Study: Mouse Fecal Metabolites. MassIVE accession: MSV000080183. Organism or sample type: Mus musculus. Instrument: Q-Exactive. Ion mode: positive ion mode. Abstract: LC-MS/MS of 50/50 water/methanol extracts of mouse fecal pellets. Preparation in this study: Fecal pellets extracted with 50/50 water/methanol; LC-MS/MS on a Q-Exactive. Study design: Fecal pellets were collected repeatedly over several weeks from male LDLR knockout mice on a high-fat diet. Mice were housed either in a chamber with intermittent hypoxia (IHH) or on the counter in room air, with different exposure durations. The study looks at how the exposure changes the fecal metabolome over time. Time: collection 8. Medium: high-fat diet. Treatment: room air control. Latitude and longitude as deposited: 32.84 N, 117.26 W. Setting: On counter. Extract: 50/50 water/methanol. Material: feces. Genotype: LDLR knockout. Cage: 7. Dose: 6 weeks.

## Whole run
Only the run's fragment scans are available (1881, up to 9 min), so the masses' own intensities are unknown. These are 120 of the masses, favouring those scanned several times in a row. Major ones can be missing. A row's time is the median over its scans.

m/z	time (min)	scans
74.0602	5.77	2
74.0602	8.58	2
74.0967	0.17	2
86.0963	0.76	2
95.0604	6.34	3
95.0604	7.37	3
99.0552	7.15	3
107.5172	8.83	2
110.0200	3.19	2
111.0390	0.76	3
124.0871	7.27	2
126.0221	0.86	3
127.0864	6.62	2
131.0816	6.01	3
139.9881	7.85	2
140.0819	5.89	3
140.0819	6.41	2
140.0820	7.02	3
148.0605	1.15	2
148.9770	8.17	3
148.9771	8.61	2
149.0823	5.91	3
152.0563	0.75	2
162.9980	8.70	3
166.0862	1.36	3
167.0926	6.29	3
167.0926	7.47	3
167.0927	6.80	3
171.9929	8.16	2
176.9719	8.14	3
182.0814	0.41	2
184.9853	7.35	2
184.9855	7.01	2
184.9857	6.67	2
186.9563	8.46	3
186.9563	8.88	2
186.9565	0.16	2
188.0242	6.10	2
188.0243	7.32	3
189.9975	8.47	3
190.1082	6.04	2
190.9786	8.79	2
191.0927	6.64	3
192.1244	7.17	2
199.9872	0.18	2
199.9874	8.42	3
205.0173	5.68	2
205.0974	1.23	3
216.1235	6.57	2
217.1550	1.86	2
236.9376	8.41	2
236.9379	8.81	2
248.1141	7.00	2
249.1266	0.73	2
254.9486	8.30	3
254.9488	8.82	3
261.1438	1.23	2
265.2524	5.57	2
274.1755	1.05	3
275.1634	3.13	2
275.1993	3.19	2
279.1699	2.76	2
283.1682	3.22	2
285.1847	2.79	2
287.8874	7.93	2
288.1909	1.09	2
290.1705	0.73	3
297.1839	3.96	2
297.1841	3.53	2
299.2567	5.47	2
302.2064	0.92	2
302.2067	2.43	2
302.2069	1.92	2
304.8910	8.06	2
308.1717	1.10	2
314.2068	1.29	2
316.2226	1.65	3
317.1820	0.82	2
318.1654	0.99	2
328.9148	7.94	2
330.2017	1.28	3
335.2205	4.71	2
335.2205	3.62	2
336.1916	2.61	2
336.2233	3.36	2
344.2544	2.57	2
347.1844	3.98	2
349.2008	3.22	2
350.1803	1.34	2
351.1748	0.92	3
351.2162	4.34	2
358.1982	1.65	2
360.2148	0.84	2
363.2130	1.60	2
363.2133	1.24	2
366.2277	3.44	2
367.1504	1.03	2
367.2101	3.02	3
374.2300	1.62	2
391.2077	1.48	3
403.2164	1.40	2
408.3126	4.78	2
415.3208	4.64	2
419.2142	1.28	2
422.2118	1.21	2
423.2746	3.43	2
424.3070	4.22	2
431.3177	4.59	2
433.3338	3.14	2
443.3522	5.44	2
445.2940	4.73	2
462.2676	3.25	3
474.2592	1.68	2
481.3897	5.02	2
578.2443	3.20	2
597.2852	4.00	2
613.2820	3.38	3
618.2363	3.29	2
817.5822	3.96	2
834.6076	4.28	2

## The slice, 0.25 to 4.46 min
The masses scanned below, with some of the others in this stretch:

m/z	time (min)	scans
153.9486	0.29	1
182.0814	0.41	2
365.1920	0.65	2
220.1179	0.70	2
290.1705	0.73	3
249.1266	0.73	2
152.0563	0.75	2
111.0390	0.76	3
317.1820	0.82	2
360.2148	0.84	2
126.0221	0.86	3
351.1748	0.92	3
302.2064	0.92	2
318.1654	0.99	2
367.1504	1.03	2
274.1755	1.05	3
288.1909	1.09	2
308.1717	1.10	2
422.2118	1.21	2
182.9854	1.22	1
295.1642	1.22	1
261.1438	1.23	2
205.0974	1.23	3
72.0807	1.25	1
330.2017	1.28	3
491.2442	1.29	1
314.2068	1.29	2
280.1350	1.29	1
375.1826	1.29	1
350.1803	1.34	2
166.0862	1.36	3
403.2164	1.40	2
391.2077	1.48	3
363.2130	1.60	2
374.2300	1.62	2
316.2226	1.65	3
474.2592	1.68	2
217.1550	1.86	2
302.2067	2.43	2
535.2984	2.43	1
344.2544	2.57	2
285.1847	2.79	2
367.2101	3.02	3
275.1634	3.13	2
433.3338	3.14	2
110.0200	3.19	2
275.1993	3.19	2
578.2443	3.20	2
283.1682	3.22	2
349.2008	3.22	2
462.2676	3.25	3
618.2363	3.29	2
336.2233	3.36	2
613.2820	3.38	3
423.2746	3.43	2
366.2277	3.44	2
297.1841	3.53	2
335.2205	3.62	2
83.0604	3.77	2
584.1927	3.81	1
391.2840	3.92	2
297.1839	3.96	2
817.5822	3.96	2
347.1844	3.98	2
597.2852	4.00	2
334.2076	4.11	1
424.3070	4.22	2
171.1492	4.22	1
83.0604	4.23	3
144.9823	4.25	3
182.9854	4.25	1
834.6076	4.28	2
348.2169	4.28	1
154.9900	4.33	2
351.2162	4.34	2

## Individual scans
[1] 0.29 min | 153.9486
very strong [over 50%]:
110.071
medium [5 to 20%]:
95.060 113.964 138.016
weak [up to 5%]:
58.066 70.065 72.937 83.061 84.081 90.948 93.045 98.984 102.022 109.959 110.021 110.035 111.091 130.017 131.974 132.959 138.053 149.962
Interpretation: Likely inorganic or metal-containing ion. A better scan would help confirm this. Estimated probability 0.78.

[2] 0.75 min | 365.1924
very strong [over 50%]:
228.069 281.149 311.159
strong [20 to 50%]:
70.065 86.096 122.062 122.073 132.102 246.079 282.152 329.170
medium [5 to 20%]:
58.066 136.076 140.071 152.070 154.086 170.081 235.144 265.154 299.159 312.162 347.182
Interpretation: C15H29N2O8+; most likely C15H28N2O8 as [M+H]+. No structure assigned. A better scan would help confirm this. Estimated probability 0.89.

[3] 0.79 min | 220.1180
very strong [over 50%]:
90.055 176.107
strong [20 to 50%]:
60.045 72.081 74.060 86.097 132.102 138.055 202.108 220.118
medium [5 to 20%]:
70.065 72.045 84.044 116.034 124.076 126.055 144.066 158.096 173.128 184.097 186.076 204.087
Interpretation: [M+H]+ of C9H17NO5, probably pantothenic acid, CC(C)(CO)C(O)C(=O)NCCC(=O)O. Estimated probability 0.81.
Possible structures for C9H17NO5 [M+H]+ (probability):
  pantothenic acid, CC(C)(CO)C(O)C(=O)NCCC(=O)O 0.81
  CC(C)(CO)C(O)C(=O)OCCC(N)=O 0.04
  something else 0.15

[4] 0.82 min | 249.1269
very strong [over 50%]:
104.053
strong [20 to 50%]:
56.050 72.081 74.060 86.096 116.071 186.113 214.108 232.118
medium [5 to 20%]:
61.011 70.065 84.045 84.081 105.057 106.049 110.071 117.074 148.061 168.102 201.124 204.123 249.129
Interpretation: Tentatively met-val, CSCCC(N)C(=O)NC(C(=O)O)C(C)C or a related isomer (C10H20N2O3S, [M+H]+). Estimated probability 0.58. Likely class: Carboxylic acids and derivatives.

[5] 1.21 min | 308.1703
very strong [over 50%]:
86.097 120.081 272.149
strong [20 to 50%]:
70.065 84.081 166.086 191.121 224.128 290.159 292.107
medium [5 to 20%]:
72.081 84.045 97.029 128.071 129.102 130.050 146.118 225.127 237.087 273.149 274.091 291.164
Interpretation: Ion formula probably C13H26NO7+. Estimated probability 0.52.

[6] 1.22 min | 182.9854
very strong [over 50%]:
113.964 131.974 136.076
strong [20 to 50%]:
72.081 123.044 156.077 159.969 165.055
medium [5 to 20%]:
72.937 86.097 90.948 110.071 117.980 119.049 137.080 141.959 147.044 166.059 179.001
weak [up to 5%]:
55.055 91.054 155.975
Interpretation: Likely iron adduct ion: FeC5H7N2O2+. Estimated probability 0.77.

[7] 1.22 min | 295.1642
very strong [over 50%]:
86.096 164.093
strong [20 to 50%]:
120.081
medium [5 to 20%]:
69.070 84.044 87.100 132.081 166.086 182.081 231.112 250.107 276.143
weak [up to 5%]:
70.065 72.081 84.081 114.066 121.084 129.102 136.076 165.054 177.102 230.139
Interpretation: C15H23N2O4+; most likely C15H22N2O4 as [M+H]+. No structure assigned. Estimated probability 0.98.
Possible structures for C15H22N2O4 [M+H]+ (probability):
  Ile-Tyr, CCC(C)C(N)C(=O)NC(Cc1ccc(O)cc1)C(=O)O 0.27
  H-Leu-Tyr-OH, CC(C)CC(N)C(=O)NC(Cc1ccc(O)cc1)C(=O)O 0.11
  something else 0.62

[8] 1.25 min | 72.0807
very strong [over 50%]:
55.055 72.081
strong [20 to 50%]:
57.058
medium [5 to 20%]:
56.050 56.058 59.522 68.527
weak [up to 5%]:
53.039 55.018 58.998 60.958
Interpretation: Ion formula C4H10N+; adduct and structure open. May be an in-source fragment. Estimated probability 1.00.

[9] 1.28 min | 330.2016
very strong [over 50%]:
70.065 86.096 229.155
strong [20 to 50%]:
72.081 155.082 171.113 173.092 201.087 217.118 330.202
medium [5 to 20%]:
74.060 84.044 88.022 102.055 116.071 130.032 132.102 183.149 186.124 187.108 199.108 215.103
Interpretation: C15H28N3O5+; most likely C15H27N3O5 as [M+H]+. No structure assigned. Estimated probability 0.86.

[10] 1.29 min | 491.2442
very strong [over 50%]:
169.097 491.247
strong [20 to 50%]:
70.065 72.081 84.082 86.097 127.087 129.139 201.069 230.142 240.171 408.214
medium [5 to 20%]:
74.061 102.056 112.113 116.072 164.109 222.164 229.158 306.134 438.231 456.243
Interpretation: Fragments with one fitting formula: 129.139 C7H17N2+, 86.097 C5H12N+, 84.082 C5H10N+, 72.081 C4H10N+, 70.065 C4H8N+. Often a marker: 86.097 (leucine or isoleucine immonium), 84.082 (lysine or pipecolate immonium), 70.065 (proline immonium); isomers are possible.

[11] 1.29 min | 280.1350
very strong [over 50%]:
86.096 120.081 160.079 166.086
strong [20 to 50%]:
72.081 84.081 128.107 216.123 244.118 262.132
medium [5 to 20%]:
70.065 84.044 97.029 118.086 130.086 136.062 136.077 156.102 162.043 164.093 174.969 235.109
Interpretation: Candidate ion formulas, none certain: C15H22NO2S+ 0.12. Fragments with one fitting formula: 120.081 C8H10N+, 86.096 C5H12N+, 84.081 C5H10N+, 72.081 C4H10N+, 70.065 C4H8N+. Often a marker: 120.081 (phenylalanine immonium), 86.096 (leucine or isoleucine immonium), 84.081 (lysine or pipecolate immonium); isomers are possible.

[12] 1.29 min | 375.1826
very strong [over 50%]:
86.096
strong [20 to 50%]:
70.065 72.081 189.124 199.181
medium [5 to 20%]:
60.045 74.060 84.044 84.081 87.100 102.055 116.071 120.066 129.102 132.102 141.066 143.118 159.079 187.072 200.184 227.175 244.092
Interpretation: Fragments with one fitting formula: 120.066 C4H10NO3+, 102.055 C4H8NO2+, 86.096 C5H12N+, 72.081 C4H10N+, 70.065 C4H8N+. Often a marker: 86.096 (leucine or isoleucine immonium), 70.065 (proline immonium); isomers are possible.

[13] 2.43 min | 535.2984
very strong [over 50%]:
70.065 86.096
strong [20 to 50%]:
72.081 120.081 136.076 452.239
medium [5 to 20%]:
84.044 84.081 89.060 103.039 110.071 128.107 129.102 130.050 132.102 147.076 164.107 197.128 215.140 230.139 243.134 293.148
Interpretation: Fragments with one fitting formula: 120.081 C8H10N+, 86.096 C5H12N+, 84.044 C4H6NO+, 72.081 C4H10N+, 70.065 C4H8N+. Often a marker: 120.081 (phenylalanine immonium), 86.096 (leucine or isoleucine immonium), 84.044 (glutamate or glutamine fragment); isomers are possible.

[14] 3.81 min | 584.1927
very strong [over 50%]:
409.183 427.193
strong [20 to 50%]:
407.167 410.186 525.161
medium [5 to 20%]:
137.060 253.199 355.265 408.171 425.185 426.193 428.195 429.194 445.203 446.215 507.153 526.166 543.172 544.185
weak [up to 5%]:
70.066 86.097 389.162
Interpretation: Candidate ion formulas, none certain: C28H35NNaO9S+ 0.16.

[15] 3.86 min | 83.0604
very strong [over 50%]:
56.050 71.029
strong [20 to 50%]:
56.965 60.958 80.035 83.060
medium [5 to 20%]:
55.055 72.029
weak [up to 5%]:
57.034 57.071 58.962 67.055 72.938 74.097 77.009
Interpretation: Ion formula C4H7N2+; adduct and structure open. A better scan would help confirm this.

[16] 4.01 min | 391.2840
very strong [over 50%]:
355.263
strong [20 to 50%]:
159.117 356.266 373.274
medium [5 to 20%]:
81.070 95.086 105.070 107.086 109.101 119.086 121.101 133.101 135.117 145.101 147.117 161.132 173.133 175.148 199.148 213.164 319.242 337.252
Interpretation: [M+H-H2O]+ of C24H40O5; probably cholic acid, CC(CCC(=O)O)C1CCC2C3C(O)CC4CC(O)CCC4(C)C3CC(O)C12C or a near isomer. Estimated probability 0.74.
Possible structures (probability):
  cholic acid, CC(CCC(=O)O)C1CCC2C3C(O)CC4CC(O)CCC4(C)C3CC(O)C12C as [M+H-H2O]+ 0.35
  CC(CCC(=O)O)C1CCC2C3CCC4CC(O)CCC4(C)C34OC4CC12C as [M+H]+ 0.04
  3beta-Hydroxy-11-oxo-5beta-cholan-24-oic Acid, CC(CCC(=O)O)C1CCC2C3CCC4CC(O)CCC4(C)C3C(=O)CC12C as [M+H]+ 0.04
  CC(CCC(=O)O)C1CCC2C3C(O)CC4CC(O)CCC4(C)C3C(O)CC12C as [M+H-H2O]+ 0.04
  3alpha,12alpha,15alpha-Trihydroxy-5beta-cholan-24-oic Acid, CC(CCC(=O)O)C1CC(O)C2C3CCC4CC(O)CCC4(C)C3CC(O)C12C as [M+H-H2O]+ 0.04
  something else 0.49

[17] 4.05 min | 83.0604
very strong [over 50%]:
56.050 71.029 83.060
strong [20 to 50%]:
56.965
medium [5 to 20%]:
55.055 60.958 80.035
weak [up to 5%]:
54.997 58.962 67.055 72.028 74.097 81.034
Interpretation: Ion formula C4H7N2+; adduct and structure open. A better scan would help confirm this.

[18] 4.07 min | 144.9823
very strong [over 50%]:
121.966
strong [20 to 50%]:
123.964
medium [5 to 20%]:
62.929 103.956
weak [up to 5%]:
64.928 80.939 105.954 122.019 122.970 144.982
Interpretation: Likely inorganic or metal-containing ion. Estimated probability 0.80.

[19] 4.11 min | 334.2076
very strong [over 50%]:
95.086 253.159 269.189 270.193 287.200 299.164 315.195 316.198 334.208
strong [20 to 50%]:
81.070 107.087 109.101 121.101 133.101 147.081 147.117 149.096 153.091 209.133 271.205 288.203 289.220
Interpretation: Ion formula probably C20H29O4+. What was isolated is the M+1 isotope of that ion. Estimated probability 0.52.

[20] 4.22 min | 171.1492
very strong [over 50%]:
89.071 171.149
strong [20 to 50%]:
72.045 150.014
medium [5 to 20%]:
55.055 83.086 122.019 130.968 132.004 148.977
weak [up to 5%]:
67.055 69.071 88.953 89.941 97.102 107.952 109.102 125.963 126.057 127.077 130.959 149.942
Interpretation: [M+H]+ of C9H18N2O; best candidate, uncertain: 3-Cyclohexyl-1,1-dimethylurea, CN(C)C(=O)NC1CCCCC1. Estimated probability 0.62.
Possible structures for C9H18N2O [M+H]+ (probability):
  3-Cyclohexyl-1,1-dimethylurea, CN(C)C(=O)NC1CCCCC1 0.62
  something else 0.38

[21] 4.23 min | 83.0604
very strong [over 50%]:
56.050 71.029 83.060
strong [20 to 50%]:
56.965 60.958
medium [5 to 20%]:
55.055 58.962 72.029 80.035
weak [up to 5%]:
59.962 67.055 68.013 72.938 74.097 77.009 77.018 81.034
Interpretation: Ion formula C4H7N2+; adduct and structure open. A better scan would help confirm this.

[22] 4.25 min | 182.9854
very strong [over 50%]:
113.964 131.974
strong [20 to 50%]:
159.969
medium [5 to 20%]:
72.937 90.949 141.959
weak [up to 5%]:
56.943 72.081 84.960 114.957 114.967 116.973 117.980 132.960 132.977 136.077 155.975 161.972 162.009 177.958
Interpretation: Likely inorganic or metal-containing ion. Estimated probability 0.80.

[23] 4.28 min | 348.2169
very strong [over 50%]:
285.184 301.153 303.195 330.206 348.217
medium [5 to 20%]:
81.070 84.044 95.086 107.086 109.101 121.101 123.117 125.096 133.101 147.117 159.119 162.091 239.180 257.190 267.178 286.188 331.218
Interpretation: Ion formula probably C20H30NO4+. Estimated probability 0.80.

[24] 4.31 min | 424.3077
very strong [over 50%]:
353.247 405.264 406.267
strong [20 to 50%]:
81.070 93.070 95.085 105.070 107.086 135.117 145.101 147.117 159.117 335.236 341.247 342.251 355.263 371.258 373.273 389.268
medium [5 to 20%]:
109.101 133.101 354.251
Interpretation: C24H42NO5+; most likely C24H38O5 as [M+NH4]+. No structure assigned. Estimated probability 0.93.
Possible structures for C24H38O5 [M+NH4]+ (probability):
  3-Dehydrocholic acid, CC(CCC(=O)O)C1CCC2C3C(O)CC4CC(=O)CCC4(C)C3CC(O)C12C 0.16
  something else 0.84

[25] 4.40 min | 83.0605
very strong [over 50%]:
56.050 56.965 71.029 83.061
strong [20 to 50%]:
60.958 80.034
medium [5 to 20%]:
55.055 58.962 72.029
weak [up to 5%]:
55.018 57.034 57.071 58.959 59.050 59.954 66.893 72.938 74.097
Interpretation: Ion formula C4H7N2+; adduct and structure open. A better scan would help confirm this. Much of the strong signal is not assigned to this ion.

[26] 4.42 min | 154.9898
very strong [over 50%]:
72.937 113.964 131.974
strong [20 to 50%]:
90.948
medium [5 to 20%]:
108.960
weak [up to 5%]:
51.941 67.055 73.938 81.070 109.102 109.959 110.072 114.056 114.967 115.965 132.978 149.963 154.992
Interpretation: Likely inorganic or metal-containing ion. Estimated probability 0.80.

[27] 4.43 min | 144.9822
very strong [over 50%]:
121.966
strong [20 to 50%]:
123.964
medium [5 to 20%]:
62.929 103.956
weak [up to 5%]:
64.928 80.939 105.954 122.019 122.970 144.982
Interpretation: Likely inorganic or metal-containing ion. Estimated probability 0.80.

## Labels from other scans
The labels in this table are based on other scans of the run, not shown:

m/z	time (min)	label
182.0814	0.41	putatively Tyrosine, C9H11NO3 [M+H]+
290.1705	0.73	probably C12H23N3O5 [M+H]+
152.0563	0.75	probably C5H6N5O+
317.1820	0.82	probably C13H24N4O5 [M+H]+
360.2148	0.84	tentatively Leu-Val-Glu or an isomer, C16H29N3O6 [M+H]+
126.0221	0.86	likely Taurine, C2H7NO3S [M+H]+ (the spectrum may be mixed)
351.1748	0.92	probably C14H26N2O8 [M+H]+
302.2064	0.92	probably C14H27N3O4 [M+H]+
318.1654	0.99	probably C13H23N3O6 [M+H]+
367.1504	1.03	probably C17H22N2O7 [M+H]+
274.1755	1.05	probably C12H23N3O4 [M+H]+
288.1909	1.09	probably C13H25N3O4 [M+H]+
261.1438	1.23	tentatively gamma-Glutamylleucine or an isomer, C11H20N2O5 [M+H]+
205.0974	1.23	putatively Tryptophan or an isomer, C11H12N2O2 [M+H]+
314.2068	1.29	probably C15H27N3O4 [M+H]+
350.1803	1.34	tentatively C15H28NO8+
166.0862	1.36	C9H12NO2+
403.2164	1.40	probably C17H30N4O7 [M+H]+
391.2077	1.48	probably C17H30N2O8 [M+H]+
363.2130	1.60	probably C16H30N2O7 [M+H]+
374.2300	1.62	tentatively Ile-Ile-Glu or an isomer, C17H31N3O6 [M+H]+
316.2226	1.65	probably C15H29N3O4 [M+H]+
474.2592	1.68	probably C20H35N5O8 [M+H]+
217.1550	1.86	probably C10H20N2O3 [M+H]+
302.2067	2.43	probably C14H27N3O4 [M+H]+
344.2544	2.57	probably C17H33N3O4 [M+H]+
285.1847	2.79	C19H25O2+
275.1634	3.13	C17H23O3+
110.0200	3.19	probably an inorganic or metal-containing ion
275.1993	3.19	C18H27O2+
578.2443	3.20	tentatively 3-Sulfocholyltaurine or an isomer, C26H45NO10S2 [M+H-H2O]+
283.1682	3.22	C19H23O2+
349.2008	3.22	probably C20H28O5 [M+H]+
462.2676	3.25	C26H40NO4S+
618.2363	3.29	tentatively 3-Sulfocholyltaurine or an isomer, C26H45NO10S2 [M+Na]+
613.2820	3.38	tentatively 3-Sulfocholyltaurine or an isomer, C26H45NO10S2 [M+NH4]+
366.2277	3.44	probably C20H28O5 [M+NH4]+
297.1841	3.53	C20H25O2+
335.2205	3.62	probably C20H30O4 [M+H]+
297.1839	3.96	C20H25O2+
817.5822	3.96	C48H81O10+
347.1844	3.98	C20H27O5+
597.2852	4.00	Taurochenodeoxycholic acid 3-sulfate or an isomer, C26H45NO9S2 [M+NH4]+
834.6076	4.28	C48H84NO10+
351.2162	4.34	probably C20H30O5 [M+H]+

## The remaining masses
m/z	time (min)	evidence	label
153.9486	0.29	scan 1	probably an inorganic or metal-containing ion
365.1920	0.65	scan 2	probably C15H28N2O8 [M+H]+
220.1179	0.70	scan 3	likely pantothenic acid, C9H17NO5 [M+H]+
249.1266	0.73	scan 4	tentatively met-val or an isomer, C10H20N2O3S [M+H]+
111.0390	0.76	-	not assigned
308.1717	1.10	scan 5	tentatively C13H26NO7+
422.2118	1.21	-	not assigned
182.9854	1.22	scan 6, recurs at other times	probably an iron adduct ion (perhaps background, or a peak's tail)
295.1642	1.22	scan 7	probably C15H22N2O4 [M+H]+
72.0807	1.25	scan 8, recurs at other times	C4H10N+ (perhaps background, or a peak's tail)
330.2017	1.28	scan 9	probably C15H27N3O5 [M+H]+
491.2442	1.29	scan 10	not assigned
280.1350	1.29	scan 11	not assigned
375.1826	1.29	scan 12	not assigned
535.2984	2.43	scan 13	not assigned
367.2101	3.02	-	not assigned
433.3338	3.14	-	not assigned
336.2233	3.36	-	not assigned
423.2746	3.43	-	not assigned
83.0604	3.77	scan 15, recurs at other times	probably C4H7N2+ (perhaps background, or a peak's tail)
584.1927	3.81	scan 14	not assigned
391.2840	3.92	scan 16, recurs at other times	likely cholic acid or an isomer, C24H40O5 [M+H-H2O]+ (perhaps background, or a peak's tail)
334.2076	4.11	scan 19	perhaps an isotope peak of C20H29O4+
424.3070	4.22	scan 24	probably C24H38O5 [M+NH4]+
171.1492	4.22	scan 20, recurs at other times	tentatively 3-Cyclohexyl-1,1-dimethylurea, C9H18N2O [M+H]+ (perhaps background, or a peak's tail)
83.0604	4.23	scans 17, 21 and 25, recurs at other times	probably C4H7N2+ (perhaps background, or a peak's tail)
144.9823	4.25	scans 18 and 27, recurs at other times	probably an inorganic or metal-containing ion (perhaps background, or a peak's tail)
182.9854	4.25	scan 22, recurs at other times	probably an inorganic or metal-containing ion (perhaps background, or a peak's tail)
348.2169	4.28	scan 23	tentatively C20H30NO4+
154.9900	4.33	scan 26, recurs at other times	probably an inorganic or metal-containing ion (perhaps background, or a peak's tail)